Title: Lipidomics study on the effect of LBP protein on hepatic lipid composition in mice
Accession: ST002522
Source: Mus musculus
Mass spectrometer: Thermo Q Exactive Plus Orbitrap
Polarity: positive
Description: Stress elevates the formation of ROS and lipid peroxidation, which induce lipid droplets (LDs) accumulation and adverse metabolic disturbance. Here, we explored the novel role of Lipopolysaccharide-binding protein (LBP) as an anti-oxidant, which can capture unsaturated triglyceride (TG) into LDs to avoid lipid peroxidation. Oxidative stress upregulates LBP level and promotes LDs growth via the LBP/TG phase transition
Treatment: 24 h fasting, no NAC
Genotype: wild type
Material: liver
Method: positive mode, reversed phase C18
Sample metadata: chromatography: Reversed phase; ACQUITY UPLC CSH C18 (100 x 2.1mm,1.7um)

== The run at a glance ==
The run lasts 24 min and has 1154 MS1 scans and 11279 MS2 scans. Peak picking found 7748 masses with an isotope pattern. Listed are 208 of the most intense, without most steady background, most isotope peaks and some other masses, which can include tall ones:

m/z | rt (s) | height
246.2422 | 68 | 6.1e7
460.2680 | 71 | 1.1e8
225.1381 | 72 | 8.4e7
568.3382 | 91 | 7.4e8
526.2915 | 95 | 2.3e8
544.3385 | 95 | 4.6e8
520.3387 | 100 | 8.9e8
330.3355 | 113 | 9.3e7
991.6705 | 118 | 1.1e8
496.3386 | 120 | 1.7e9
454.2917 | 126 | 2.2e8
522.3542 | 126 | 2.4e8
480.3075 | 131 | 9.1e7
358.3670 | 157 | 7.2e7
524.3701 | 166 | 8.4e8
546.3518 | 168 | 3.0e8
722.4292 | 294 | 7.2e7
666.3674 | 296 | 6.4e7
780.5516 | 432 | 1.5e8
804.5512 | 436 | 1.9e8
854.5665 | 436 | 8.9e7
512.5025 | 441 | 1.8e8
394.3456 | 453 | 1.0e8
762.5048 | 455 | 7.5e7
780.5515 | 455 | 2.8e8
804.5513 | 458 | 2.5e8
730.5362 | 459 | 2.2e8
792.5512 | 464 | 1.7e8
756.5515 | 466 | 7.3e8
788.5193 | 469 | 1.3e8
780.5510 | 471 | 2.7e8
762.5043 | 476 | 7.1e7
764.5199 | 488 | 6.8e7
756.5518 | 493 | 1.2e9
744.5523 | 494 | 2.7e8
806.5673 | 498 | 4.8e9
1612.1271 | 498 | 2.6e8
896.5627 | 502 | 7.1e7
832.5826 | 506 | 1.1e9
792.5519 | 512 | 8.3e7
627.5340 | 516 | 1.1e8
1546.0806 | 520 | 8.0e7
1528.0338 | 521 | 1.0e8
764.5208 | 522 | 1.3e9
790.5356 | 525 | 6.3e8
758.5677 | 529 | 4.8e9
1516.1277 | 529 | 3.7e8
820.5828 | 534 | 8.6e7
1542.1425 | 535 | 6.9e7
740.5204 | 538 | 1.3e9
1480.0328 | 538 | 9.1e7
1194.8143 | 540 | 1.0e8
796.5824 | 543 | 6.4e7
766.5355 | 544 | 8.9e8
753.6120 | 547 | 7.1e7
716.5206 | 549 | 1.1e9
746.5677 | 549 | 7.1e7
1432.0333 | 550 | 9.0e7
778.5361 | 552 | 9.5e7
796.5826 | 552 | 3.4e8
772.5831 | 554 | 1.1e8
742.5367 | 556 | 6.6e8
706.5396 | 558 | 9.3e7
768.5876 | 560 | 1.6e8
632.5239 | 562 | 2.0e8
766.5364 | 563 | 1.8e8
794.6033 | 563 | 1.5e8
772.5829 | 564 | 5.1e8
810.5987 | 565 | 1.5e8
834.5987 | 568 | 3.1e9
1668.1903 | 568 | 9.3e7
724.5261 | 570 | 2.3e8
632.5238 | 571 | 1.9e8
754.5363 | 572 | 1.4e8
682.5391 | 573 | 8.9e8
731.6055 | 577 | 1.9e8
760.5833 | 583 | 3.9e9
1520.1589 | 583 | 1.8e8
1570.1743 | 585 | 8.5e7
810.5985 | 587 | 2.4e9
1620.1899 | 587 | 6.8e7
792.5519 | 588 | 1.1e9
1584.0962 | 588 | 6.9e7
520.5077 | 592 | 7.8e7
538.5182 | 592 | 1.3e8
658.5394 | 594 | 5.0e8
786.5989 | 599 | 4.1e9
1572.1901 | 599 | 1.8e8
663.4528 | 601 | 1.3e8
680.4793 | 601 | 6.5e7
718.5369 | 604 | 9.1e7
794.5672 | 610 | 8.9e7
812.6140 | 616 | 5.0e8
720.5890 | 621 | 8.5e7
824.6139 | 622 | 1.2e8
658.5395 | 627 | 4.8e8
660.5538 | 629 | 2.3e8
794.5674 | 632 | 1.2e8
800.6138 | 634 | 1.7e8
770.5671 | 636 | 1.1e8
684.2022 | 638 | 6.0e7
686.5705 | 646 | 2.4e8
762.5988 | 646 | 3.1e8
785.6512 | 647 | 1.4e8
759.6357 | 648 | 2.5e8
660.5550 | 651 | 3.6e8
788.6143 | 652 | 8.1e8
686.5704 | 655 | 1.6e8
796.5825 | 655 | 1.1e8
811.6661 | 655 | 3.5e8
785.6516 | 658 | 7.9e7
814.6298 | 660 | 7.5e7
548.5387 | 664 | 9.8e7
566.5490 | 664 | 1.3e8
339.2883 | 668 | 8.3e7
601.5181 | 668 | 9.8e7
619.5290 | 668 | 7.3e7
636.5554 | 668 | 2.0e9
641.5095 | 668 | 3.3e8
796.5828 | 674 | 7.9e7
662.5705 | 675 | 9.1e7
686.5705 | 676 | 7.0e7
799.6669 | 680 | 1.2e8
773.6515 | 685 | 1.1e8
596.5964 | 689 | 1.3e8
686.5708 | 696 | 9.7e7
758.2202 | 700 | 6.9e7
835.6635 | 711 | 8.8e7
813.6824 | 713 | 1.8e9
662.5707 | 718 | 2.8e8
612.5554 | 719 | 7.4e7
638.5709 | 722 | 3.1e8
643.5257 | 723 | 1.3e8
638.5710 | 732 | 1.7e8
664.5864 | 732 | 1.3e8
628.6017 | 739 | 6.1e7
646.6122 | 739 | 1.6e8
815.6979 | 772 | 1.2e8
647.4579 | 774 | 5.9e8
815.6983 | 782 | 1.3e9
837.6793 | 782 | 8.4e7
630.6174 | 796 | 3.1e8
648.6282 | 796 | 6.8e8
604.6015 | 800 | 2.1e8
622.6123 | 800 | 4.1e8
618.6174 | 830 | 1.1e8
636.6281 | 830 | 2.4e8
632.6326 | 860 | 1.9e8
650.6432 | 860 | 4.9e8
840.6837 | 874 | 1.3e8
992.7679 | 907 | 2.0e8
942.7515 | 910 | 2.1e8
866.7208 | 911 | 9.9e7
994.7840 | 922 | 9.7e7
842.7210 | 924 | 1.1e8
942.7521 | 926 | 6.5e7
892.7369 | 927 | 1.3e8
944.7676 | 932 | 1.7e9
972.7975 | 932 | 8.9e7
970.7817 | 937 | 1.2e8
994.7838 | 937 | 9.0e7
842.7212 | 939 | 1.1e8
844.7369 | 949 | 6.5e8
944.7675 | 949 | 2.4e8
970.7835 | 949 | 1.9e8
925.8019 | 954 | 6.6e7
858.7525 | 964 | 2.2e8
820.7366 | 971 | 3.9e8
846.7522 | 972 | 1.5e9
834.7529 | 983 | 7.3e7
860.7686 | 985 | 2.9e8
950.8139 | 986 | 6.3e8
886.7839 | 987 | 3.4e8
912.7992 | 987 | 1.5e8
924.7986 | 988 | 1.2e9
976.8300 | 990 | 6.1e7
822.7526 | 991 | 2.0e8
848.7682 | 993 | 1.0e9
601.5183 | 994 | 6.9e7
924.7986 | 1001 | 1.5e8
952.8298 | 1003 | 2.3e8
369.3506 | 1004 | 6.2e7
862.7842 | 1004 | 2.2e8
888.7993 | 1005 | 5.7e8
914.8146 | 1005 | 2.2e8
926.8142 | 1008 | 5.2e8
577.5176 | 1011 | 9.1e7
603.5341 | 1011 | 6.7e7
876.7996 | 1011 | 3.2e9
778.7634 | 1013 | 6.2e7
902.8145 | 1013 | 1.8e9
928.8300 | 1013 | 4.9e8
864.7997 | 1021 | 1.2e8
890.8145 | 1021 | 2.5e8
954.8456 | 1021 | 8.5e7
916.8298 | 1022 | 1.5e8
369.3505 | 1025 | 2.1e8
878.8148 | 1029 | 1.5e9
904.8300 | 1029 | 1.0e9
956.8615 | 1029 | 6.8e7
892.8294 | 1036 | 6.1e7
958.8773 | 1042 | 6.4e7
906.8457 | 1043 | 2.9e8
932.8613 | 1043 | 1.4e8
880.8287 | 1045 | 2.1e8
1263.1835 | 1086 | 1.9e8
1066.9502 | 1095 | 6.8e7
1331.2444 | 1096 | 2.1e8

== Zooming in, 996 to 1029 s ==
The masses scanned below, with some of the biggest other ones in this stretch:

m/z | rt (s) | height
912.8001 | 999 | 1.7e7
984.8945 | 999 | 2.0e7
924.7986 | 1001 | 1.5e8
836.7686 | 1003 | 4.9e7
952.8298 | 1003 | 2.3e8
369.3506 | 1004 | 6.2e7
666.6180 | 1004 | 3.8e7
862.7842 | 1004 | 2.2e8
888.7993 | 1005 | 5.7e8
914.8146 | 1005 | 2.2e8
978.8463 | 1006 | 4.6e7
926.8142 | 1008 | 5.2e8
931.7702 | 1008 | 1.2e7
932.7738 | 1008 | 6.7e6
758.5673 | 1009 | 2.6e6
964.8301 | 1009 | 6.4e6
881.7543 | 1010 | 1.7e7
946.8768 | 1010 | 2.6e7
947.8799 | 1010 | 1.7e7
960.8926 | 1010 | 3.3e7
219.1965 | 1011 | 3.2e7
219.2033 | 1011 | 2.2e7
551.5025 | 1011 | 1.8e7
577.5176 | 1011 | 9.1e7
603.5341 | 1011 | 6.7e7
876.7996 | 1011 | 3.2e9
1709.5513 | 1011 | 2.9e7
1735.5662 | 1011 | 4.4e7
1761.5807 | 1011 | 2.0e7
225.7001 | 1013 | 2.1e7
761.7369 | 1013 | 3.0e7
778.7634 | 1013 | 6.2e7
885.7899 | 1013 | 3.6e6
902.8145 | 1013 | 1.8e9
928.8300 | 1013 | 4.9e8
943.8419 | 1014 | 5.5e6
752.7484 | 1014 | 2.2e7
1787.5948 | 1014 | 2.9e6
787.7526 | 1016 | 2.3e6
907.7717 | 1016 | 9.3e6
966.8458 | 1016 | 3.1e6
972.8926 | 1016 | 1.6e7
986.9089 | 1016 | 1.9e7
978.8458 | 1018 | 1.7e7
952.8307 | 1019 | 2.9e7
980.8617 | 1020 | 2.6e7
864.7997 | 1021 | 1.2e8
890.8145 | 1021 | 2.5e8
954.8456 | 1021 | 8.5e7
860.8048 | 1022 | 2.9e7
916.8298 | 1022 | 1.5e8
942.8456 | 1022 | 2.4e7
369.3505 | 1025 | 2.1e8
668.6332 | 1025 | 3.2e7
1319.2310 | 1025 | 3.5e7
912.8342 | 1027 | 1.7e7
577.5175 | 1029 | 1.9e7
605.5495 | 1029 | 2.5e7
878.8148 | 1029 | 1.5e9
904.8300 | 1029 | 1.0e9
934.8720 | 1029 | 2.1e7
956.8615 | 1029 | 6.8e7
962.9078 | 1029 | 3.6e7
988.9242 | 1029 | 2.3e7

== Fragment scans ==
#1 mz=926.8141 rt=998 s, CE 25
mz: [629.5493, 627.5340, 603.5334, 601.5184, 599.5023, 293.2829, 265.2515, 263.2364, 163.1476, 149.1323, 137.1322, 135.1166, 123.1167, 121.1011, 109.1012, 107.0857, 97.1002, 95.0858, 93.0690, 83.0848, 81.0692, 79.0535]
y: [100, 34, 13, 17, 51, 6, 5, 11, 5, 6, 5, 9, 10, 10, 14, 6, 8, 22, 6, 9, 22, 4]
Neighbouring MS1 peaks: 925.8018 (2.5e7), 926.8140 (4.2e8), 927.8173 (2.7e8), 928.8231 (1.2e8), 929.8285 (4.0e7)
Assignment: Lipid: TG 56:5 (C59H104O6, [M+NH4]+).
Annotated peaks:
  79.0535: C6H7+
  81.0692: C6H9+
  83.0848: C6H11+
  95.0858: C7H11+
  107.0857: C8H11+
  109.1012: C8H13+
  121.1011: C9H13+
  123.1167: C9H15+
  135.1166: C10H15+
  137.1322: C10H17+
  149.1323: C11H17+
  163.1476: C12H19+
  263.2364: C18H31O+
  599.5023: C39H67O4+
  601.5184: C39H69O4+
  603.5334: C39H71O4+
  627.5340: C41H71O4+
  629.5493: C41H73O4+

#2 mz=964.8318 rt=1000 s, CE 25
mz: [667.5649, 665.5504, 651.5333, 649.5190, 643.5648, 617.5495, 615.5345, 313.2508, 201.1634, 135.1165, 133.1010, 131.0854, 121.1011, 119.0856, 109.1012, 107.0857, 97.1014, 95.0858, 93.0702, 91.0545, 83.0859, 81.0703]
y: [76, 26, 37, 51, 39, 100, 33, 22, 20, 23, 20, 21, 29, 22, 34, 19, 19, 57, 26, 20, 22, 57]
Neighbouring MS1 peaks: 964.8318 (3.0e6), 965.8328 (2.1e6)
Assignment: Level 3: TG 59:7 | C62H106O6 | [M+NH4]+.
Annotated peaks:
  81.0703: C6H9+
  83.0859: C6H11+
  91.0545: C7H7+
  93.0702: C7H9+
  95.0858: C7H11+
  97.1014: C7H13+
  107.0857: C8H11+
  109.1012: C8H13+
  119.0856: C9H11+
  121.1011: C9H13+
  131.0854: C10H11+
  133.1010: C10H13+
  135.1165: C10H15+
  201.1634: C15H21+
  615.5345: C40H71O4+
  617.5495: C40H73O4+
  643.5648: C42H75O4+
  649.5190: C43H69O4+
  651.5333: C43H71O4+
  665.5504: C44H73O4+
  667.5649: C44H75O4+

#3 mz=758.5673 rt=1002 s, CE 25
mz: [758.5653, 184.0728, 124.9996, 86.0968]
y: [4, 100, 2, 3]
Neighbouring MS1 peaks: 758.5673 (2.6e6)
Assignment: [M+H]+ of PC 34:2, C42H80NO8P.
Annotated peaks:
  184.0728: C5H15NO4P+
  758.5653: C42H81NO8P+ precursor

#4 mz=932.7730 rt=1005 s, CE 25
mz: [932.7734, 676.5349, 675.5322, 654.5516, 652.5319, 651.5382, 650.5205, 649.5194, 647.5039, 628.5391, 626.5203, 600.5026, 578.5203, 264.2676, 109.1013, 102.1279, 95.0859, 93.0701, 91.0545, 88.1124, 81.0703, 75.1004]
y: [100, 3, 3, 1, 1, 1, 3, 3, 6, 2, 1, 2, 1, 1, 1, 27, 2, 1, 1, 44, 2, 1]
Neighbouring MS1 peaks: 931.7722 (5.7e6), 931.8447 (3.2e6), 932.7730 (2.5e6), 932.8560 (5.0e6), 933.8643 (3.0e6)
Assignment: Low-mass fragments fit 102.1279 C6H16N+, 95.0859 C7H11+, 88.1124 C5H14N+. The spectrum may be mixed.

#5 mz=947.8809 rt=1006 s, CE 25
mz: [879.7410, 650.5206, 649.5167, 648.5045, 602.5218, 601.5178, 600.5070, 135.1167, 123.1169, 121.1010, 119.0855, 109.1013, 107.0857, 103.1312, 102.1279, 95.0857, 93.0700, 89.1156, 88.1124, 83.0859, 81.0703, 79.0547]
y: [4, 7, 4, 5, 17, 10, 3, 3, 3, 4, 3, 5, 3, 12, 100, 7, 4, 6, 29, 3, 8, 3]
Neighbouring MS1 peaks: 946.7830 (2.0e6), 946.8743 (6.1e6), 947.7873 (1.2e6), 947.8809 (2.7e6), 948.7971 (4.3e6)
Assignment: Ion formula probably C60H116NO6+. The selected precursor is its M+1 isotope peak.

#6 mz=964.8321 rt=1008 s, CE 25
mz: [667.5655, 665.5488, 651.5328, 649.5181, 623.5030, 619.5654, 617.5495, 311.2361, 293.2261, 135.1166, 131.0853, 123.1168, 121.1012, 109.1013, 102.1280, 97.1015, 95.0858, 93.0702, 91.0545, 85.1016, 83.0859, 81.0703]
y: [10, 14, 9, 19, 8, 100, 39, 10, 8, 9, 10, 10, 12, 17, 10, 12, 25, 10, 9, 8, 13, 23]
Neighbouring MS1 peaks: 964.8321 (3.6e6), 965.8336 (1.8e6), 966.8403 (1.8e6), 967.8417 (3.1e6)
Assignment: C62H110NO6+; most likely C62H106O6 as [M+NH4]+. No structure assigned.
Annotated peaks:
  81.0703: C6H9+
  83.0859: C6H11+
  85.1016: C6H13+
  91.0545: C7H7+
  93.0702: C7H9+
  95.0858: C7H11+
  97.1015: C7H13+
  109.1013: C8H13+
  121.1012: C9H13+
  123.1168: C9H15+
  131.0853: C10H11+
  135.1166: C10H15+
  293.2261: C22H29+
  311.2361: C22H31O+
  617.5495: C40H73O4+
  619.5654: C40H75O4+
  623.5030: C41H67O4+
  649.5181: C43H69O4+
  651.5328: C43H71O4+
  665.5488: C44H73O4+
  667.5655: C44H75O4+

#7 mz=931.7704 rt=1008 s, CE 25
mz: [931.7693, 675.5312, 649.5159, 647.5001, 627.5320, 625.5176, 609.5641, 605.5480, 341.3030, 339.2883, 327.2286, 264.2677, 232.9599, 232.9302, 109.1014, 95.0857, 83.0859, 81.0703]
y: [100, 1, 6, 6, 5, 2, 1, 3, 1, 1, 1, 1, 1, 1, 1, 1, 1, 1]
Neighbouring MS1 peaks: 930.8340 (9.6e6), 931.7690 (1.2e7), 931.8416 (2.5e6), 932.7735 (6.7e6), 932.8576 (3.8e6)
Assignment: Appears at about the same time as scan 1, and together they fit one molecule, C59H104O6, as [M+NH4]+ there and [M+Na]+ here. That would make the ion C59H104NaO6+.
Annotated peaks:
  81.0703: C6H9+
  83.0859: C6H11+
  95.0857: C7H11+
  109.1014: C8H13+
  327.2286: C20H32NaO2+
  339.2883: C19H40NaO3+
  605.5480: C37H74NaO4+
  609.5641: C42H73O2+
  627.5320: C39H72NaO4+
  647.5001: C41H68NaO4+
  649.5159: C41H70NaO4+
  675.5312: C43H72NaO4+
  931.7693: C59H104NaO6+ precursor

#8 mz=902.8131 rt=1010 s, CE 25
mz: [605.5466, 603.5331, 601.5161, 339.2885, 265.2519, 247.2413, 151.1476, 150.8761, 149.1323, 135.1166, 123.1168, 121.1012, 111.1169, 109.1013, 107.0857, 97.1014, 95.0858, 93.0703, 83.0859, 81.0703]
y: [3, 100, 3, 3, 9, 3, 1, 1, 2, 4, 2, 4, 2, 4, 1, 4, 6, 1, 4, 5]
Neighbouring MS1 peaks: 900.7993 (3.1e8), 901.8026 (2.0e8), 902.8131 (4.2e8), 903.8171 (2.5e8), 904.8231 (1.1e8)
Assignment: [M+NH4]+ of TG 54:3, C57H104O6 (rule-based lipid annotation).
Annotated peaks:
  81.0703: C6H9+
  83.0859: C6H11+
  95.0858: C7H11+
  109.1013: C8H13+
  135.1166: C10H15+
  265.2519: C18H33O+
  603.5331: C39H71O4+

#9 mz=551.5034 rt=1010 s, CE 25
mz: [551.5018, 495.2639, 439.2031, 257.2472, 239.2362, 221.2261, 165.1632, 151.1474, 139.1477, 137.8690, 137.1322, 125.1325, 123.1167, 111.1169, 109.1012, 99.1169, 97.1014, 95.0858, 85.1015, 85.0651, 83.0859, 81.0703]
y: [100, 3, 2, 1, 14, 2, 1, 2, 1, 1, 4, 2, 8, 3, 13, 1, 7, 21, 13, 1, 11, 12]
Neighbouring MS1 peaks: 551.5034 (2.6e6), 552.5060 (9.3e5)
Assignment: Composition C35H67O4+; not identified further. Class: Glycerolipids.
Annotated peaks:
  81.0703: C6H9+
  83.0859: C6H11+
  85.1015: C6H13+
  95.0858: C7H11+
  97.1014: C7H13+
  99.1169: C7H15+
  109.1012: C8H13+
  111.1169: C8H15+
  123.1167: C9H15+
  125.1325: C9H17+
  137.1322: C10H17+
  151.1474: C11H19+
  165.1632: C12H21+
  221.2261: C16H29+
  239.2362: C16H31O+
  551.5018: C35H67O4+ precursor

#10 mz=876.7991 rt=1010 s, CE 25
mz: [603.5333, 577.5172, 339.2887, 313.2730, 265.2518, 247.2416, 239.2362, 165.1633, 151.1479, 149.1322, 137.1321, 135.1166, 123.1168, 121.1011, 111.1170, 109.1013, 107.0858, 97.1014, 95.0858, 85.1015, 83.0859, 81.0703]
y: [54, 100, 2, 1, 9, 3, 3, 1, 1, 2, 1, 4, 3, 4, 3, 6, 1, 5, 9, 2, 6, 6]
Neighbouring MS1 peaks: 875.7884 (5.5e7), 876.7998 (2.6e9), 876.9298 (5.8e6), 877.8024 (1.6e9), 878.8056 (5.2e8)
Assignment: [M+NH4]+ of TG 52:2, C55H102O6 (rule-based lipid annotation).
Annotated peaks:
  81.0703: C6H9+
  83.0859: C6H11+
  95.0858: C7H11+
  97.1014: C7H13+
  109.1013: C8H13+
  135.1166: C10H15+
  265.2518: C18H33O+
  577.5172: C37H69O4+
  603.5333: C39H71O4+

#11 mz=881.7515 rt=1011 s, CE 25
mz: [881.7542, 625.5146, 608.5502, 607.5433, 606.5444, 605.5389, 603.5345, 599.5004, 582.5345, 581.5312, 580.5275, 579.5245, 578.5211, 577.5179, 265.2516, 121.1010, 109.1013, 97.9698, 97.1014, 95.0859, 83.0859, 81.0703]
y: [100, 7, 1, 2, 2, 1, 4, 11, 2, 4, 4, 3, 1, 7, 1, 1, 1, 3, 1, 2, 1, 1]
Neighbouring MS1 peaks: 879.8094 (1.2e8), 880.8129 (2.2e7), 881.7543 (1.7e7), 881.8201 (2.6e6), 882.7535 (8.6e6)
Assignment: Elutes with scan 10, and the two masses fit one molecule, C55H102O6, as [M+NH4]+ there and [M+Na]+ here. That would make the ion C55H102NaO6+.
Annotated peaks:
  81.0703: C6H9+
  83.0859: C6H11+
  95.0859: C7H11+
  97.1014: C7H13+
  109.1013: C8H13+
  121.1010: C9H13+
  265.2516: C16H34NaO+
  581.5312: C40H69O2+
  599.5004: C37H68NaO4+
  607.5433: C40H72NaO2+
  608.5502: C40H73NaO2+•
  625.5146: C39H70NaO4+
  881.7542: C55H102NaO6+ precursor

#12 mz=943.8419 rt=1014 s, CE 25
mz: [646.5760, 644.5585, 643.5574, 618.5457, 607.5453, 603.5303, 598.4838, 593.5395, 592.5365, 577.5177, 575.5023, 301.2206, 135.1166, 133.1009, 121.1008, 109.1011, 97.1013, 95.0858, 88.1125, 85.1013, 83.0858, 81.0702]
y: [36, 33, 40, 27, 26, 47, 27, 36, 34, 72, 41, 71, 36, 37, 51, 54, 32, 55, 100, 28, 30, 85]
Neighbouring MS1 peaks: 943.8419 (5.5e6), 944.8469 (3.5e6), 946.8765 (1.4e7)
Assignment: Composition C59H111N2O6+; not identified further. Another ion of the same compound would help confirm this.
Annotated peaks:
  81.0702: C6H9+
  83.0858: C6H11+
  85.1013: C6H13+
  88.1125: C5H14N+
  95.0858: C7H11+
  97.1013: C7H13+
  109.1011: C8H13+
  121.1008: C9H13+
  133.1009: C10H13+
  135.1166: C10H15+
  603.5303: C34H71N2O6+
  618.5457: C39H72NO4+
  643.5574: C41H73NO4+•
  646.5760: C41H76NO4+

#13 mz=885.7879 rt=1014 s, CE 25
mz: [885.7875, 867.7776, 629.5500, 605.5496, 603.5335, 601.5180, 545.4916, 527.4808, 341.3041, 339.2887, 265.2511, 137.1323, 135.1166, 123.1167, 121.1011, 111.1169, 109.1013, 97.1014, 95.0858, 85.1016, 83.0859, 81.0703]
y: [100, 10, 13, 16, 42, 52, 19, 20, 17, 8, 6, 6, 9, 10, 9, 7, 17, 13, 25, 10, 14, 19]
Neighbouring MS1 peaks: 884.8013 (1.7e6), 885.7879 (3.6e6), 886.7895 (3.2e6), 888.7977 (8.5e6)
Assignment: Elutes with scan 8, and together they fit one molecule, C57H104O6, as [M+NH4]+ there and [M+H]+ here. That would make the ion C57H105O6+.
Annotated peaks:
  81.0703: C6H9+
  83.0859: C6H11+
  85.1016: C6H13+
  95.0858: C7H11+
  97.1014: C7H13+
  109.1013: C8H13+
  111.1169: C8H15+
  121.1011: C9H13+
  123.1167: C9H15+
  135.1166: C10H15+
  137.1323: C10H17+
  339.2887: C21H39O3+
  341.3041: C21H41O3+
  527.4808: C36H63O2+
  545.4916: C36H65O3+
  601.5180: C39H69O4+
  603.5335: C39H71O4+
  605.5496: C39H73O4+
  629.5500: C41H73O4+
  867.7776: C57H103O5+
  885.7875: C57H105O6+ precursor

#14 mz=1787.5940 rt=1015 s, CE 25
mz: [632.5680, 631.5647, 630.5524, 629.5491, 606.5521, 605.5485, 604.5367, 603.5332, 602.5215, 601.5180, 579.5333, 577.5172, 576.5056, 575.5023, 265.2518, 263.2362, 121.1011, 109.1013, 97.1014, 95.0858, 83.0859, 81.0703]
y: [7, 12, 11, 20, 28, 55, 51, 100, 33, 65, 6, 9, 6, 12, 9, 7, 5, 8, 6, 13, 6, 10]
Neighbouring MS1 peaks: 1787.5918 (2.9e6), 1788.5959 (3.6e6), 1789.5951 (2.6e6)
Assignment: Appears at about the same time as scan 8, and together they fit one molecule, C57H104O6, as [M+NH4]+ there and [2M+NH4]+ here. So this ion is probably C114H212NO12+.

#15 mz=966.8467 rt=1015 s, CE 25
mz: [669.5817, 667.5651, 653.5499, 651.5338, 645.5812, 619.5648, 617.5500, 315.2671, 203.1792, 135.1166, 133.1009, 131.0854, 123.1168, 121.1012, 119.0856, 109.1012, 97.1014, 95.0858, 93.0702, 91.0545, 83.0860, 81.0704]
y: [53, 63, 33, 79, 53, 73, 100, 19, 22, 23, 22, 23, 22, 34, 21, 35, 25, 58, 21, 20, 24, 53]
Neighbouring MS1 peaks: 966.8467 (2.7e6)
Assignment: Composition C62H112NO6+; not identified further.
Annotated peaks:
  81.0704: C6H9+
  83.0860: C6H11+
  91.0545: C7H7+
  93.0702: C7H9+
  95.0858: C7H11+
  97.1014: C7H13+
  109.1012: C8H13+
  119.0856: C9H11+
  121.1012: C9H13+
  123.1168: C9H15+
  131.0854: C10H11+
  133.1009: C10H13+
  135.1166: C10H15+
  203.1792: C15H23+
  617.5500: C40H73O4+
  619.5648: C40H75O4+
  645.5812: C42H77O4+
  651.5338: C43H71O4+
  653.5499: C43H73O4+
  667.5651: C44H75O4+
  669.5817: C44H77O4+

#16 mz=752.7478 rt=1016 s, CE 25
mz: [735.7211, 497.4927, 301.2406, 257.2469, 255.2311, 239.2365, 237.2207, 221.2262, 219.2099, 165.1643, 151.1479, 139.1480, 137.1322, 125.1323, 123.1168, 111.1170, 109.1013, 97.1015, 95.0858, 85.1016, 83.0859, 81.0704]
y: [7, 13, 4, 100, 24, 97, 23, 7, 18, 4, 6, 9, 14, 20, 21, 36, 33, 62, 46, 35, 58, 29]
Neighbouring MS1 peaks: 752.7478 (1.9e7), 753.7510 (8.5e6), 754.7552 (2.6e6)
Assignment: C48H98NO4+; most likely C48H94O4 as [M+NH4]+. No structure assigned.
Ranked candidates for C48H94O4 [M+NH4]+:
  16-hexadecanoyloxyhexadecyl hexadecanoate, CCCCCCCCCCCCCCCC(=O)OCCCCCCCCCCCCCCCCOC(=O)CCCCCCCCCCCCCCC (18%)
  1,2-O,O-dihexadecanoyl-1,2-hexadecanediol, CCCCCCCCCCCCCCCC(=O)OCC(CCCCCCCCCCCCCC)OC(=O)CCCCCCCCCCCCCCC (9%)
  none of these (73%)
Annotated peaks:
  81.0704: C6H9+
  83.0859: C6H11+
  85.1016: C6H13+
  95.0858: C7H11+
  97.1015: C7H13+
  109.1013: C8H13+
  111.1170: C8H15+
  123.1168: C9H15+
  125.1323: C9H17+
  137.1322: C10H17+
  139.1480: C10H19+
  151.1479: C11H19+
  165.1643: C12H21+
  221.2262: C16H29+
  237.2207: C16H29O+
  239.2365: C16H31O+
  255.2311: C16H31O2+
  257.2469: C16H33O2+
  497.4927: C32H65O3+
  735.7211: C48H95O4+

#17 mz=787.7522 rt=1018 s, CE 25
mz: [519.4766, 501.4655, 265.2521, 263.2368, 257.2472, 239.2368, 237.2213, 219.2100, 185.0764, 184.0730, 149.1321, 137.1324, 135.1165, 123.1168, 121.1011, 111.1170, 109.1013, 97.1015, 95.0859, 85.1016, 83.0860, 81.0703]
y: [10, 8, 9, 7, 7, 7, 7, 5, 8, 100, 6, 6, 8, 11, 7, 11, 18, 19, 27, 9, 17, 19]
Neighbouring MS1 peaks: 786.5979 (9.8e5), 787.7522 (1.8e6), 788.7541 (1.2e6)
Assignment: Low-mass fragments fit 149.1321 C11H17+, 137.1324 C10H17+, 135.1165 C10H15+, 123.1168 C9H15+, 121.1011 C9H13+, 111.1170 C8H15+, 109.1013 C8H13+, 97.1015 C7H13+, 95.0859 C7H11+, 85.1016 C6H13+, 83.0860 C6H11+, 81.0703 C6H9+.

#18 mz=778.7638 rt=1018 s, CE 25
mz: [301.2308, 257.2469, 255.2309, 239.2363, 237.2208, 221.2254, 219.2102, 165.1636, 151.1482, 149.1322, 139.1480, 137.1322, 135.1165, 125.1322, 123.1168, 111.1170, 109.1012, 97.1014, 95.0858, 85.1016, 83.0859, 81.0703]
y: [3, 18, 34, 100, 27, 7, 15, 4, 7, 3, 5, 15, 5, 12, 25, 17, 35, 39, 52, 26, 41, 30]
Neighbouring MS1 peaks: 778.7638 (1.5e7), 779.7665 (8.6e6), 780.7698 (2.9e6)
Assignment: C50H100NO4+; most likely C50H96O4 as [M+NH4]+. No structure assigned.
Annotated peaks:
  81.0703: C6H9+
  83.0859: C6H11+
  85.1016: C6H13+
  95.0858: C7H11+
  97.1014: C7H13+
  109.1012: C8H13+
  111.1170: C8H15+
  123.1168: C9H15+
  125.1322: C9H17+
  135.1165: C10H15+
  137.1322: C10H17+
  139.1480: C10H19+
  151.1482: C11H19+
  165.1636: C12H21+
  219.2102: C16H27+
  237.2208: C16H29O+
  239.2363: C16H31O+
  257.2469: C16H33O2+

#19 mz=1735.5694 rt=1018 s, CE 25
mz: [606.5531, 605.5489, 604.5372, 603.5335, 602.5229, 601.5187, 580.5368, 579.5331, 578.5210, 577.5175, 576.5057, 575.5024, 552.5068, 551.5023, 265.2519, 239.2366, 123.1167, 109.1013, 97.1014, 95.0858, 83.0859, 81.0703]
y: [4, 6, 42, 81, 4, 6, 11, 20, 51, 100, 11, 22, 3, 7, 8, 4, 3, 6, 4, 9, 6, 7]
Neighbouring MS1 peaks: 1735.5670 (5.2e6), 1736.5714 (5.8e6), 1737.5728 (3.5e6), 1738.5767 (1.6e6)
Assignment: Comes out with scan 10, and the two masses fit one molecule, C55H102O6, as [M+NH4]+ there and [2M+NH4]+ here. That would make the ion C110H208NO12+.

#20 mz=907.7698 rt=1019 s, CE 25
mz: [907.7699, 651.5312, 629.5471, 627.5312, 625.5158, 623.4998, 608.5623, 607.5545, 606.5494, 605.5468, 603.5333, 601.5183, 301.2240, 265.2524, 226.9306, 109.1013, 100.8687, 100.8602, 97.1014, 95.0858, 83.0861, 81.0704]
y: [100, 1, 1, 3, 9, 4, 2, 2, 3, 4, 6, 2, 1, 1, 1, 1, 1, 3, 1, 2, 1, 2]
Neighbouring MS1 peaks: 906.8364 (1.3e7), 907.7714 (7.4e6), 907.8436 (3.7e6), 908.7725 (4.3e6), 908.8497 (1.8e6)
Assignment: Comes out with scan 8, and together they fit one molecule, C57H104O6, as [M+NH4]+ there and [M+Na]+ here. So this ion is probably C57H104NaO6+.
Annotated peaks:
  81.0704: C6H9+
  83.0861: C6H11+
  95.0858: C7H11+
  97.1014: C7H13+
  109.1013: C8H13+
  265.2524: C18H33O+
  605.5468: C37H74NaO4+
  623.4998: C39H68NaO4+
  625.5158: C39H70NaO4+
  627.5312: C39H72NaO4+
  629.5471: C39H74NaO4+
  651.5312: C41H72NaO4+
  907.7699: C57H104NaO6+ precursor

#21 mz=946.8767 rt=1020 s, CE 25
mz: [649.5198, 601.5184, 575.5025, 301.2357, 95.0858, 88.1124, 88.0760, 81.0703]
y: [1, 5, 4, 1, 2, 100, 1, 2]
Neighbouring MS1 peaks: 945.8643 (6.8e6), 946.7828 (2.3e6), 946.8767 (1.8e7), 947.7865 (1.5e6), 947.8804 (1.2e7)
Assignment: Ion formula probably C60H116NO6+. A better scan would help confirm this.
Annotated peaks:
  575.5025: C37H67O4+

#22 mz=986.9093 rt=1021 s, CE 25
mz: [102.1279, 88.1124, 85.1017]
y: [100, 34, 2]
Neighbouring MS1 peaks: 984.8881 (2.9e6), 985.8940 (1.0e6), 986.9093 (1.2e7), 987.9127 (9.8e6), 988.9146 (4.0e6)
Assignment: Ion formula probably C63H120NO6+.

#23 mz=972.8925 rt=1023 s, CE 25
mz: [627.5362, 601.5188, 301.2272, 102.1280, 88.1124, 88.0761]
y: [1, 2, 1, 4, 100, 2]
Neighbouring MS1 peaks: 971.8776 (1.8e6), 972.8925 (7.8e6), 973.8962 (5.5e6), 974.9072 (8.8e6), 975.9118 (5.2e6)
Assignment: Ion formula probably C62H118NO6+.

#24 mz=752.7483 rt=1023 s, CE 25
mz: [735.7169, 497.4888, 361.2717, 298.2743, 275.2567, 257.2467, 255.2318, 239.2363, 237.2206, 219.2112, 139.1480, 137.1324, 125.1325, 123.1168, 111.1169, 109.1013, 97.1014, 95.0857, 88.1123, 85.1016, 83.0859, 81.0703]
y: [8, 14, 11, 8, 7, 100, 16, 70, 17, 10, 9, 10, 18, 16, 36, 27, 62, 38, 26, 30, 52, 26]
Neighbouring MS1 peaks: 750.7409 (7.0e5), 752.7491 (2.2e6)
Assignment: Ion formula probably C48H98NO4+.
Annotated peaks:
  81.0703: C6H9+
  83.0859: C6H11+
  85.1016: C6H13+
  95.0857: C7H11+
  97.1014: C7H13+
  109.1013: C8H13+
  111.1169: C8H15+
  123.1168: C9H15+
  125.1325: C9H17+
  137.1324: C10H17+
  139.1480: C10H19+
  219.2112: C16H27+
  237.2206: C16H29O+
  239.2363: C16H31O+
  255.2318: C16H31O2+
  257.2467: C16H33O2+
  298.2743: C18H36NO2+

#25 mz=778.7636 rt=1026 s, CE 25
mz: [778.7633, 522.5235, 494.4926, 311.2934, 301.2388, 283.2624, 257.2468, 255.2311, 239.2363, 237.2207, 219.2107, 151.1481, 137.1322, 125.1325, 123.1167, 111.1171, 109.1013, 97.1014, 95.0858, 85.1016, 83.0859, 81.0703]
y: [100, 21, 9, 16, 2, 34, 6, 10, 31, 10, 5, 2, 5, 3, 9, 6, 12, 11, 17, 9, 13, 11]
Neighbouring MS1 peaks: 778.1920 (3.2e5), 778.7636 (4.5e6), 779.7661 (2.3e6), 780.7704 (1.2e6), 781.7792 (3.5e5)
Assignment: Ion formula probably C50H100NO4+. A better scan would help confirm this.
Annotated peaks:
  81.0703: C6H9+
  83.0859: C6H11+
  85.1016: C6H13+
  95.0858: C7H11+
  97.1014: C7H13+
  109.1013: C8H13+
  111.1171: C8H15+
  123.1167: C9H15+
  125.1325: C9H17+
  137.1322: C10H17+
  151.1481: C11H19+
  219.2107: C16H27+
  237.2207: C16H29O+
  239.2363: C16H31O+
  255.2311: C16H31O2+
  257.2468: C16H33O2+
  283.2624: C18H35O2+
  301.2388: C17H33O4+
  494.4926: C32H64NO2+
  522.5235: C34H68NO2+
  778.7633: C50H100NO4+ precursor

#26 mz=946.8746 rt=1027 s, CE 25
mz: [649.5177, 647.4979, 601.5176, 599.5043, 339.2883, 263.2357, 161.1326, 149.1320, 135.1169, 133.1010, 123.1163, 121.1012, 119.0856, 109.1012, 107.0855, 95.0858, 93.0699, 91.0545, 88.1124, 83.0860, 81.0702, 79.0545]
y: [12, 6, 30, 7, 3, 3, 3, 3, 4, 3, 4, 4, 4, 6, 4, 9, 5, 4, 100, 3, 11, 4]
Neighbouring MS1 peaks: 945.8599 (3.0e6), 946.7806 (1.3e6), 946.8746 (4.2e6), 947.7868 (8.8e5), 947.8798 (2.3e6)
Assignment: Ion formula probably C60H116NO6+. A better scan would help confirm this.
Annotated peaks:
  81.0702: C6H9+
  93.0699: C7H9+
  95.0858: C7H11+
  109.1012: C8H13+
  121.1012: C9H13+
  135.1169: C10H15+

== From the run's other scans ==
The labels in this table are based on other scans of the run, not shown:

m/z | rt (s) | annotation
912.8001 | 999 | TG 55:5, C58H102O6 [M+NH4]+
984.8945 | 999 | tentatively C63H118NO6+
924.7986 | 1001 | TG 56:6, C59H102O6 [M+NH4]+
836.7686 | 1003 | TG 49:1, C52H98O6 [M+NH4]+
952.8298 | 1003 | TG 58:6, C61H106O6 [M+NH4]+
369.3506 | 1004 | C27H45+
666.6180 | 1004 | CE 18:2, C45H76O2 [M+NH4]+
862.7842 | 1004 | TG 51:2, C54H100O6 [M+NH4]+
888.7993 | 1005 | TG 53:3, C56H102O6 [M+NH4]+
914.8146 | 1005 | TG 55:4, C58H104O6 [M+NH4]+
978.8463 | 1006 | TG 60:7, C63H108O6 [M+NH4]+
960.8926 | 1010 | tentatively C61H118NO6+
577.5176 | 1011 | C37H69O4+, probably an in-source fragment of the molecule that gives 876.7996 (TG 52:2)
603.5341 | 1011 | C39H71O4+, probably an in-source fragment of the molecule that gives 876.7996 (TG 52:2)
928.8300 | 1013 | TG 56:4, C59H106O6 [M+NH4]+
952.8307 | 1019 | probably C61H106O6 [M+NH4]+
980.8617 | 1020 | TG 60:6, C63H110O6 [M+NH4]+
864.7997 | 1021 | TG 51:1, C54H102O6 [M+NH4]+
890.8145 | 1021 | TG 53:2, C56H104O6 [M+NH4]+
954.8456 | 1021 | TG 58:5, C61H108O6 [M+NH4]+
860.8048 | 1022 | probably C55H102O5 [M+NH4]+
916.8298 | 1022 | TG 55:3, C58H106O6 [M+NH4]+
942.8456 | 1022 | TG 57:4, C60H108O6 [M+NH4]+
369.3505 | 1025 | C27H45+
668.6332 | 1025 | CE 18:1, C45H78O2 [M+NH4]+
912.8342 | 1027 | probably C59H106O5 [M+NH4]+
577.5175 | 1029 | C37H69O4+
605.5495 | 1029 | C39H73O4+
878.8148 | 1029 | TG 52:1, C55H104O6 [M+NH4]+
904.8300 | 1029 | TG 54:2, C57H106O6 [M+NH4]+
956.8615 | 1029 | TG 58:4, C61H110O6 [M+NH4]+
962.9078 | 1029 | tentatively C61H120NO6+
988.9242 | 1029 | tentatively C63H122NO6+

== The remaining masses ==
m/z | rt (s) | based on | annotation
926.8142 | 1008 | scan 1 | TG 56:5, C59H104O6 [M+NH4]+
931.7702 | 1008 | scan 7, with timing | probably [M+Na]+ of the molecule that gives 926.8142 (TG 56:5)
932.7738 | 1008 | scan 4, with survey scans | probably an isotope peak of 931.7702
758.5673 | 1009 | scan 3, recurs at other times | PC 34:2, C42H80NO8P [M+H]+ (perhaps background, or a peak's tail)
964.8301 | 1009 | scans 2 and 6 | TG 59:7, C62H106O6 [M+NH4]+
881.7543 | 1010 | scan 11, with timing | probably [M+Na]+ of the molecule that gives 876.7996 (TG 52:2)
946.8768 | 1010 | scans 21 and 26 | tentatively C60H116NO6+
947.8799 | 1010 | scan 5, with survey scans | probably an isotope peak of 946.8768
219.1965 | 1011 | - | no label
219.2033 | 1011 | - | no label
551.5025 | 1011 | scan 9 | C35H67O4+
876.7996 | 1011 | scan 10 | TG 52:2, C55H102O6 [M+NH4]+
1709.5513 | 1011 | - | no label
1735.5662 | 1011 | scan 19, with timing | probably [2M+NH4]+ of the molecule that gives 876.7996 (TG 52:2)
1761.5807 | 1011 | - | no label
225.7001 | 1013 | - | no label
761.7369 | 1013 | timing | probably [M+H]+ of the molecule that gives 778.7634 (C50H96O4)
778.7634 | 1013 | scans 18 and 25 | probably C50H96O4 [M+NH4]+
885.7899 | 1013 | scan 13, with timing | probably [M+H]+ of the molecule that gives 902.8145 (TG 54:3)
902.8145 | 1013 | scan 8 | TG 54:3, C57H104O6 [M+NH4]+
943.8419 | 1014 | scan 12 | probably C59H111N2O6+
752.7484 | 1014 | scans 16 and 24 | probably C48H94O4 [M+NH4]+
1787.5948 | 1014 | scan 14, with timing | probably [2M+NH4]+ of the molecule that gives 902.8145 (TG 54:3)
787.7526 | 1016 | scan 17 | no label
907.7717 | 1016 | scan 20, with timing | probably [M+Na]+ of the molecule that gives 902.8145 (TG 54:3)
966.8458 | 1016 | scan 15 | C62H112NO6+
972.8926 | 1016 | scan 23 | tentatively C62H118NO6+
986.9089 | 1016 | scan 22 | tentatively C63H120NO6+
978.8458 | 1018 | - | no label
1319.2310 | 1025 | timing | probably [2M+NH4]+ of the molecule that gives 668.6332 (CE 18:1)
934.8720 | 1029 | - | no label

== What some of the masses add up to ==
- At 1008 s, 2 masses probably come from one molecule, TG 56:5 (C59H104O6): 926.8142 [M+NH4]+ and 931.7702 [M+Na]+.
- At 1011 s, 5 masses probably come from one molecule, TG 52:2 (C55H102O6): 876.7996 [M+NH4]+, 881.7543 [M+Na]+, 1735.5662 [2M+NH4]+, 577.5176 fragment and 603.5341 fragment.
- At 1013 s, 4 masses probably come from one molecule, TG 54:3 (C57H104O6): 902.8145 [M+NH4]+, 885.7899 [M+H]+, 907.7717 [M+Na]+ and 1787.5948 [2M+NH4]+.
- At 1013 s, 2 masses probably come from one molecule, C50H96O4: 778.7634 [M+NH4]+ and 761.7369 [M+H]+.
- At 1025 s, 2 masses probably come from one molecule, CE 18:1 (C45H78O2): 668.6332 [M+NH4]+ and 1319.2310 [2M+NH4]+.